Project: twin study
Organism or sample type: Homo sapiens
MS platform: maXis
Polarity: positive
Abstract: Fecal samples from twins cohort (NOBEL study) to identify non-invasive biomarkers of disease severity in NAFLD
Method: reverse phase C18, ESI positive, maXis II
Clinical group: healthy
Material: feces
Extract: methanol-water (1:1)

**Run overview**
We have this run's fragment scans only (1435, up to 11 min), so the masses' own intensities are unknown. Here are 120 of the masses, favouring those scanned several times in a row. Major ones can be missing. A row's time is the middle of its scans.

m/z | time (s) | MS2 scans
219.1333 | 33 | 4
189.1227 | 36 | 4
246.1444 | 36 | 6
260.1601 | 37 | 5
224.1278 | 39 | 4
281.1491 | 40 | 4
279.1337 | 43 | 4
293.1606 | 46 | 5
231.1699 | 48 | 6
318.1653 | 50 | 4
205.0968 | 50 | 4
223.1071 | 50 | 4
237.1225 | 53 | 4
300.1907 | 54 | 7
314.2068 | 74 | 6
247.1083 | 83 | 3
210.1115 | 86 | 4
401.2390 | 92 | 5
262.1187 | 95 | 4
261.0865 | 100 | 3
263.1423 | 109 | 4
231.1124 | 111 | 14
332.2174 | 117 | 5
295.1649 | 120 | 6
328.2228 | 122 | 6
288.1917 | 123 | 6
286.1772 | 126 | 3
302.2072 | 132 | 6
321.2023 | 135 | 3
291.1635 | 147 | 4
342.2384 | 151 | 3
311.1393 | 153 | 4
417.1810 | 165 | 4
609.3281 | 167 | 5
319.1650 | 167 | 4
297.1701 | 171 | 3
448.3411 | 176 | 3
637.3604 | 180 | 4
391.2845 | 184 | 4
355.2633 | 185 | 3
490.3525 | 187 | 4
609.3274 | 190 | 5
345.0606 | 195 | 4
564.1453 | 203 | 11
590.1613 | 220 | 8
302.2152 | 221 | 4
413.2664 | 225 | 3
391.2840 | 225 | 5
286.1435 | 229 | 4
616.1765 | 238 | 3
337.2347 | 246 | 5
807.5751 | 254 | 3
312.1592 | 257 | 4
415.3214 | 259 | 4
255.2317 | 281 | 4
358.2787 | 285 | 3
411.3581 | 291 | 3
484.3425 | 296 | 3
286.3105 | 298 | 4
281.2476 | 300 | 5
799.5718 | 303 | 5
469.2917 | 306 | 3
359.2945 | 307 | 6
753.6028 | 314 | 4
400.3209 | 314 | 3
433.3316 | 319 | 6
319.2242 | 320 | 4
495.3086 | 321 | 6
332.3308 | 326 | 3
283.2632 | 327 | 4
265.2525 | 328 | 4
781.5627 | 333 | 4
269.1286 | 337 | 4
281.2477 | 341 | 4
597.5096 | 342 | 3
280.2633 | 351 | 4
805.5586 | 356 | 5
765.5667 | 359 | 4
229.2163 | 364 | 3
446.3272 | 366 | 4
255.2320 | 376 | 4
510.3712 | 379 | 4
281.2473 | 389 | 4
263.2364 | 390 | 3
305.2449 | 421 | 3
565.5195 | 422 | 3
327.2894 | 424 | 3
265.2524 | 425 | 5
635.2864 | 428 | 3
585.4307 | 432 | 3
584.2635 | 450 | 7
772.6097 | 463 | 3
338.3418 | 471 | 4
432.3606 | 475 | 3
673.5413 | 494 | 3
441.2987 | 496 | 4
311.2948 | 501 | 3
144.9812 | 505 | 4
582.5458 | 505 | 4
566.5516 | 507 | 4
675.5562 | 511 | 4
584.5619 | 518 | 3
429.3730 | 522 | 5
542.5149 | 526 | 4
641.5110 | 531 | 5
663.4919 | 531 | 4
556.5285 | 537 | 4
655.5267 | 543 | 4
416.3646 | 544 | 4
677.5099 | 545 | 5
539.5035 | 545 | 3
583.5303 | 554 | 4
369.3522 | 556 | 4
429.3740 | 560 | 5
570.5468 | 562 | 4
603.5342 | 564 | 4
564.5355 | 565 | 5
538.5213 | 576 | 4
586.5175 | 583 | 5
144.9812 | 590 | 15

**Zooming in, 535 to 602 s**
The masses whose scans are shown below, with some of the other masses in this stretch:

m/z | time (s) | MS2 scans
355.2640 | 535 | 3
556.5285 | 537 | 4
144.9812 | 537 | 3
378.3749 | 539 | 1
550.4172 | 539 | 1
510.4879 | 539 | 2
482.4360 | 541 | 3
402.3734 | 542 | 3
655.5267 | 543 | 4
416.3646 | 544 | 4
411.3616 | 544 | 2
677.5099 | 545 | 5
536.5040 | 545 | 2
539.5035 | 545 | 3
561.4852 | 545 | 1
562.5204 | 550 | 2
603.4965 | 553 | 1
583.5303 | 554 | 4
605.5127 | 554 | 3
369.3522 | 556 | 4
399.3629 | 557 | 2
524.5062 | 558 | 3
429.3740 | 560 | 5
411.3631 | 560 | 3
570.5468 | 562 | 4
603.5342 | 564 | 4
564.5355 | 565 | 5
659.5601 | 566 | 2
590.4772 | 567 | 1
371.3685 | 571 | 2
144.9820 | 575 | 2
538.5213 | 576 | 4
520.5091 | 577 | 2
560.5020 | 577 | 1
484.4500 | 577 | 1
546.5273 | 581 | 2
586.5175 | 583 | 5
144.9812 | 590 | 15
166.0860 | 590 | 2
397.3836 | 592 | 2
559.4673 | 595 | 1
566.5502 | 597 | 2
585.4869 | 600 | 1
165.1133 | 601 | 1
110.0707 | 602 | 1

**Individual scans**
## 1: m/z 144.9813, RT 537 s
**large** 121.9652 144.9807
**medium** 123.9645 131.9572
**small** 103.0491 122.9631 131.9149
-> Likely inorganic or metal-containing ion. (p = 0.80)

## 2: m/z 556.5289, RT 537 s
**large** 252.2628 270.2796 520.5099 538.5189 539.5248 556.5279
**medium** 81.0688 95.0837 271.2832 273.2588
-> Ion formula C34H70NO4+; adduct and structure open. A better scan would help confirm this.

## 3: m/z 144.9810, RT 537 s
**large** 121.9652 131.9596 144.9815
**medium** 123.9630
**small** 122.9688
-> Likely inorganic or metal-containing ion. (p = 0.80)

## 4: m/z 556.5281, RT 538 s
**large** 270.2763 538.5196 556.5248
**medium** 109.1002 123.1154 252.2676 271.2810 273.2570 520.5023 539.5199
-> C34H70NO4+; most likely C34H69NO4 as [M+H]+. No structure assigned. (p = 0.92).
Assigned peaks: 109.1002 C8H13+; 252.2676 C17H34N+; 273.2570 C20H33+; 538.5196 C34H68NO3+ (H2O lost); 556.5248 C34H70NO4+ (precursor)

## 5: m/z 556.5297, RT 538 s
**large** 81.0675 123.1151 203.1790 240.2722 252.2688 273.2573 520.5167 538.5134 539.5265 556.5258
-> C34H70NO4+; most likely C34H69NO4 as [M+H]+. No structure assigned.

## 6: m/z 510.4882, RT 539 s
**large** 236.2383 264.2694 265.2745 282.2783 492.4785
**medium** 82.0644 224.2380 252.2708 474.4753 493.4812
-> Lipid: Cer 18:1;O2/14:0 (C32H63NO3, [M+H]+). Double-bond positions are not determined.
Assigned peaks: 82.0644 C5H8N+; 282.2783 C18H36NO+

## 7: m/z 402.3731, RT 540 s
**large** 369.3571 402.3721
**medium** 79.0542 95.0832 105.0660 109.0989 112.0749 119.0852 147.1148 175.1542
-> Best ion formula, uncertain: C27H48NO+.

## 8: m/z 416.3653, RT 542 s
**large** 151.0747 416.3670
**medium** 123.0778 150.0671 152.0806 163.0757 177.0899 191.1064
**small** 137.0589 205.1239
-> Formula candidates: C24H51NO2P+ 0.14. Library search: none.

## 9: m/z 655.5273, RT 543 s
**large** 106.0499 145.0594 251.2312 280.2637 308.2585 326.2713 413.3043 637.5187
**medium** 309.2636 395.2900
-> C37H71N2O7+; most likely C37H70N2O7 as [M+H]+. No structure assigned. (p = 0.95).
Assigned peaks: 106.0499 C3H8NO3+; 145.0594 C5H9N2O3+; 280.2637 C18H34NO+; 308.2585 C19H34NO2+; 326.2713 C22H34N2+•; 395.2900 C22H39N2O4+
Possible structures for C37H70N2O7 [M+H]+ (probability): CC(C)CCCCCCCCCCCC(=O)OC(CCCCCCCCCCCC(C)C)CC(=O)NCC(=O)NC(CO)C(=O)O 0.49; NAGlySer 15:0/17:0, CCCCCCCCCCCCCCC(=O)OC(CCCCCCCC)CCCCCCCC(=O)NCC(=O)NC(CO)C(=O)O 0.05; something else 0.46

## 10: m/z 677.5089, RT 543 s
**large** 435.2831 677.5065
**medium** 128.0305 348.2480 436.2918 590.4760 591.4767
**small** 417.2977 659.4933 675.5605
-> Elutes with scan 9, and together they fit one molecule, C37H70N2O7, as [M+H]+ there and [M+Na]+ here. So this ion is probably C37H70N2NaO7+.
Assigned peaks: 128.0305 C3H7NNaO3+; 348.2480 C19H35NNaO3+; 417.2977 C24H42NaO4+; 435.2831 C22H40N2NaO5+; 659.4933 C37H68N2NaO6+ (H2O lost); 677.5065 C37H70N2NaO7+ (precursor)
Possible structures for C37H70N2O7 [M+Na]+ (probability): CC(C)CCCCCCCCCCCC(=O)OC(CCCCCCCCCCCC(C)C)CC(=O)NCC(=O)NC(CO)C(=O)O 0.43; NAGlySer 15:0/17:0, CCCCCCCCCCCCCCC(=O)OC(CCCCCCCC)CCCCCCCC(=O)NCC(=O)NC(CO)C(=O)O 0.06; CCCC(C)CCCCCCCCCC(CC(=O)NCC(=O)NC(CO)C(=O)O)OC(=O)CCCCCCCCCCCC(C)C 0.04; something else 0.47

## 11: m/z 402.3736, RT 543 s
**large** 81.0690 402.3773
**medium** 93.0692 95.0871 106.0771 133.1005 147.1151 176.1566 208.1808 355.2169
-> Low-mass fragments fit 133.1005 C10H13+, 93.0692 C7H9+, 81.0690 C6H9+. No formula scored well. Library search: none.

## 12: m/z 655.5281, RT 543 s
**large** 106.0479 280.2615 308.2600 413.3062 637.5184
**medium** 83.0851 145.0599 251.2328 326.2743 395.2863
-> Ion formula C37H71N2O7+; adduct and structure open. A better scan would help confirm this.

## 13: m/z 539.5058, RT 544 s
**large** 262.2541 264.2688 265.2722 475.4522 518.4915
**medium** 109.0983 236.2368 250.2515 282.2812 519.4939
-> Ion formula C34H67O4+; adduct and structure open. A better scan would help confirm this. Some main peaks are unassigned, so the spectrum may be mixed.

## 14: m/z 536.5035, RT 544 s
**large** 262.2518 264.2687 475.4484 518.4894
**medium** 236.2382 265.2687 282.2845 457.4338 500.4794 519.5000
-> C34H66NO3+; most likely C34H65NO3 as [M+H]+. No structure assigned. (p = 0.94).
Assigned peaks: 262.2518 C18H32N+; 264.2687 C18H34N+; 475.4484 C32H59O2+ (C2H7NO lost); 500.4794 C34H62NO+ (2 H2O lost); 518.4894 C34H64NO2+ (H2O lost)

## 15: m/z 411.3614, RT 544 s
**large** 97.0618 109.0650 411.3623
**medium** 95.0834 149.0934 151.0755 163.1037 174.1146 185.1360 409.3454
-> Best ion formula, uncertain: C29H47O+. A better scan would help confirm this.

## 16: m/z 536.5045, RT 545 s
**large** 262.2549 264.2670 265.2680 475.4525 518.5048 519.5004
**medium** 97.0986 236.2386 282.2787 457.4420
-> ceramide; Cer 18:1;O2/16:1; C34H65NO3; [M+H]+.
Assigned peaks: 264.2670 C18H34N+; 282.2787 C18H36NO+

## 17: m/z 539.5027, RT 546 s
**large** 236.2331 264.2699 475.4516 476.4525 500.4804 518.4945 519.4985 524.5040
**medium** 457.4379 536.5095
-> Best ion formula, uncertain: C34H67O4+. Some main peaks are unassigned, so the spectrum may be mixed.

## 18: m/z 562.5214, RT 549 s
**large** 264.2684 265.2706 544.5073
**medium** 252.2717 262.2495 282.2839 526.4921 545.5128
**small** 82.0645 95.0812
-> C36H68NO3+; most likely C36H67NO3 as [M+H]+. No structure assigned. (p = 0.97). Class: Sphingolipids.
Assigned peaks: 82.0645 C5H8N+; 264.2684 C18H34N+; 544.5073 C36H66NO2+ (H2O lost)

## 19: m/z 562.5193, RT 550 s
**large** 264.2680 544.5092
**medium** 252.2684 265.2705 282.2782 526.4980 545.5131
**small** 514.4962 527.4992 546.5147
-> Fragments are those of a ceramide. Mass fits Cer 18:1;O2/18:2, C36H67NO3, as [M+H]+.
Assigned peaks: 252.2684 C17H34N+; 264.2680 C18H34N+; 282.2782 C18H36NO+; 526.4980 C36H64NO+ (2 H2O lost); 544.5092 C36H66NO2+ (H2O lost)

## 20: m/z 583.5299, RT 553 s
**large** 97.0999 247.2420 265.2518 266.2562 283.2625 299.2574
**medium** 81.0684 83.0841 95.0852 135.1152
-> C36H71O5+; most likely C36H70O5 as [M+H]+. No structure assigned. (p = 0.95).
Assigned peaks: 95.0852 C7H11+; 97.0999 C7H13+; 247.2420 C18H31+; 265.2518 C18H33O+; 283.2625 C18H35O2+; 299.2574 C18H35O3+

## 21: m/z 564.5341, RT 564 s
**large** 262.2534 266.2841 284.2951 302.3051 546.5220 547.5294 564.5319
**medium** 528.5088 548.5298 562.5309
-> C36H70NO3+; most likely C36H69NO3 as [M+H]+. No structure assigned. (p = 0.93).
Assigned peaks: 266.2841 C18H36N+; 302.3051 C18H40NO2+; 546.5220 C36H68NO2+ (H2O lost); 564.5319 C36H70NO3+ (precursor)

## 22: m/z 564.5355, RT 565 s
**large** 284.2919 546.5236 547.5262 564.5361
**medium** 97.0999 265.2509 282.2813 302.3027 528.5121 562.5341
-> C36H70NO3+; most likely C36H69NO3 as [M+H]+. No structure assigned. (p = 0.95).
Assigned peaks: 97.0999 C7H13+; 265.2509 C18H33O+; 528.5121 C36H66NO+ (2 H2O lost); 546.5236 C36H68NO2+ (H2O lost)

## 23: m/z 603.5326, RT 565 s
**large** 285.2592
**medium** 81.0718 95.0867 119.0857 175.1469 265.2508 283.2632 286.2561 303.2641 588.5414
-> Best ion formula, uncertain: C39H71O4+. The call may need more than this one scan.

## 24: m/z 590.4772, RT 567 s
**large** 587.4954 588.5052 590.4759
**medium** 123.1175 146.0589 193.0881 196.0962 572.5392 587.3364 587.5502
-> Best ion formula, uncertain: C34H65NNaO5+. Another ion of the same compound would help confirm this.

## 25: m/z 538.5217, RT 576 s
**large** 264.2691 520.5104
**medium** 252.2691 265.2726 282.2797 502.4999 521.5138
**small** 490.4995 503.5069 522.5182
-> Fragments are those of a ceramide. Mass fits Cer 18:1;O2/16:0, C34H67NO3, as [M+H]+.

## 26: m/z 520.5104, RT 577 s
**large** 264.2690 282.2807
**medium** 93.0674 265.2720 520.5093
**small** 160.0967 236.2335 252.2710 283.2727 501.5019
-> Comes out with scan 25, and the two masses fit one molecule, C34H67NO3, as [M+H]+ there and [M+H-H2O]+ here. That would make the ion C34H66NO2+.

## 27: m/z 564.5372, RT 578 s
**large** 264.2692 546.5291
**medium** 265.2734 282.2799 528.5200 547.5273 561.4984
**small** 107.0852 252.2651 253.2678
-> Level 3: Cer 18:1;O2/18:1 | C36H69NO3 | [M+H]+.

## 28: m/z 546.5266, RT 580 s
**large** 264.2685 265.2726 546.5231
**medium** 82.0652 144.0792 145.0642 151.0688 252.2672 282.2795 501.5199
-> Best ion formula, uncertain: C36H68NO2+. Another ion of the same compound would help confirm this. (p = 0.58).
Assigned peaks: 82.0652 C5H8N+; 144.0792 C10H10N+; 145.0642 C10H9O+; 252.2672 C17H34N+; 264.2685 C18H34N+; 546.5231 C36H68NO2+ (precursor)

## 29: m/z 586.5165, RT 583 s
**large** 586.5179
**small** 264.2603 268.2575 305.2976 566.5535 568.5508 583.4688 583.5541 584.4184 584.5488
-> Ion formula C36H69NNaO3+; adduct and structure open. Another ion of the same compound would help confirm this.

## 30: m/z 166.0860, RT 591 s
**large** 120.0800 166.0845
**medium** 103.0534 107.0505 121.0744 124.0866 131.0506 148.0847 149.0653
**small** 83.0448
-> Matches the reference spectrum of Phenylalanine. Formula C9H11NO2, ion [M+H]+, structure NC(Cc1ccccc1)C(=O)O.
Assigned peaks: 103.0534 C8H7+ (CH5NO2 lost); 120.0800 C8H10N+ (CH2O2 lost); 166.0845 C9H12NO2+ (precursor)

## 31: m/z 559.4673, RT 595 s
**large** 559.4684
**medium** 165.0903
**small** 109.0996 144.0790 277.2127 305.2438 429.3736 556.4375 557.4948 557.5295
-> No formula scored well. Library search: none.

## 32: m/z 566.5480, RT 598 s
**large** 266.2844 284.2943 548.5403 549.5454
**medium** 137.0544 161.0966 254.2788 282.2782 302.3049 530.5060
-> Tentatively the lipid Cer 36:1;O2 (C36H71NO3, [M+H]+). (p = 0.52).
Assigned peaks: 266.2844 C18H36N+; 282.2782 C18H36NO+; 284.2943 C18H38NO+; 302.3049 C18H40NO2+; 530.5060 C36H66O2+•; 548.5403 C36H70NO2+ (H2O lost)

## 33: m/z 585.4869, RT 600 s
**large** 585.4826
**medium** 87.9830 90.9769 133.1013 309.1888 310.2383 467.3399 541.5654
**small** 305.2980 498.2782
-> Best ion formula, uncertain: C38H65O4+.

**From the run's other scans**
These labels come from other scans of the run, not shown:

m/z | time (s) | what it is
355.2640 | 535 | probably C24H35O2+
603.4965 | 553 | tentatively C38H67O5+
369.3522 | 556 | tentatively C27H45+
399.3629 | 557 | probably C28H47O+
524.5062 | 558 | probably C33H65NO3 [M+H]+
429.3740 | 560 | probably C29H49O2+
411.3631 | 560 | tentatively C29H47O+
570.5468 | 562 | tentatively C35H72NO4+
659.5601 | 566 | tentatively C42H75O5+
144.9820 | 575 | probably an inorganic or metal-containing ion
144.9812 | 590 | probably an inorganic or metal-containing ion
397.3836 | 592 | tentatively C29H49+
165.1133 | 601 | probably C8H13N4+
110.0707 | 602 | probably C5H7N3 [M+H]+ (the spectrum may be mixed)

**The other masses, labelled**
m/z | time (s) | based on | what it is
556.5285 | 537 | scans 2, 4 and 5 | probably C34H69NO4 [M+H]+
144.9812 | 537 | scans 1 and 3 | probably an inorganic or metal-containing ion
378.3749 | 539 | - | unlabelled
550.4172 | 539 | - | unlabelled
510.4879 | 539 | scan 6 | Cer 18:1;O2/14:0, C32H63NO3 [M+H]+
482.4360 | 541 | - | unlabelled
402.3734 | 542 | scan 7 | tentatively C27H48NO+
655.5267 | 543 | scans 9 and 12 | probably C37H70N2O7 [M+H]+
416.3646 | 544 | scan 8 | unlabelled
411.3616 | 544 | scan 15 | tentatively C29H47O+
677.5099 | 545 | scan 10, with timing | probably [M+Na]+ of the molecule that gives 655.5267 (C37H70N2O7)
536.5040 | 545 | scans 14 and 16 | Cer 18:1;O2/16:1, C34H65NO3 [M+H]+
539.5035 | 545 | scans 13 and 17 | probably C34H67O4+ (the spectrum may be mixed)
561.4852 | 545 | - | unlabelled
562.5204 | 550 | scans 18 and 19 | Cer 18:1;O2/18:2, C36H67NO3 [M+H]+
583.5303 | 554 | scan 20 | probably C36H70O5 [M+H]+
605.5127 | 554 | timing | probably [M+Na]+ of the molecule that gives 583.5303 (C36H70O5)
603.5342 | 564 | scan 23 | tentatively C39H71O4+
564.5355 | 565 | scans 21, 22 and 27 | Cer 18:1;O2/18:1, C36H69NO3 [M+H]+
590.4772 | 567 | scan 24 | tentatively C34H65NNaO5+
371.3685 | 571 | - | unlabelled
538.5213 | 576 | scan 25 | Cer 18:1;O2/16:0, C34H67NO3 [M+H]+
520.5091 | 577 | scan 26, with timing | probably [M+H-H2O]+ of the molecule that gives 538.5213 (Cer 18:1;O2/16:0)
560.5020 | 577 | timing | probably [M+Na]+ of the molecule that gives 538.5213 (Cer 18:1;O2/16:0)
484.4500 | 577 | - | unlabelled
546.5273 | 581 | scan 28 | tentatively C36H68NO2+
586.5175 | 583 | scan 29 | probably C36H69NNaO3+
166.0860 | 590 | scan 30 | putatively Phenylalanine, C9H11NO2 [M+H]+
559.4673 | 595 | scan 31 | unlabelled
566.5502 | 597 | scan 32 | tentatively Cer 36:1;O2, C36H71NO3 [M+H]+
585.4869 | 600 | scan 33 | tentatively C38H65O4+

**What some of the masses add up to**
- At 543 s, 2 masses probably come from one molecule, C37H70N2O7: 655.5267 [M+H]+ and 677.5099 [M+Na]+.
- At 554 s, 2 masses probably come from one molecule, C36H70O5: 583.5303 [M+H]+ and 605.5127 [M+Na]+.
- At 576 s, 3 masses probably come from one molecule, Cer 18:1;O2/16:0 (C34H67NO3): 538.5213 [M+H]+, 560.5020 [M+Na]+ and 520.5091 [M+H-H2O]+.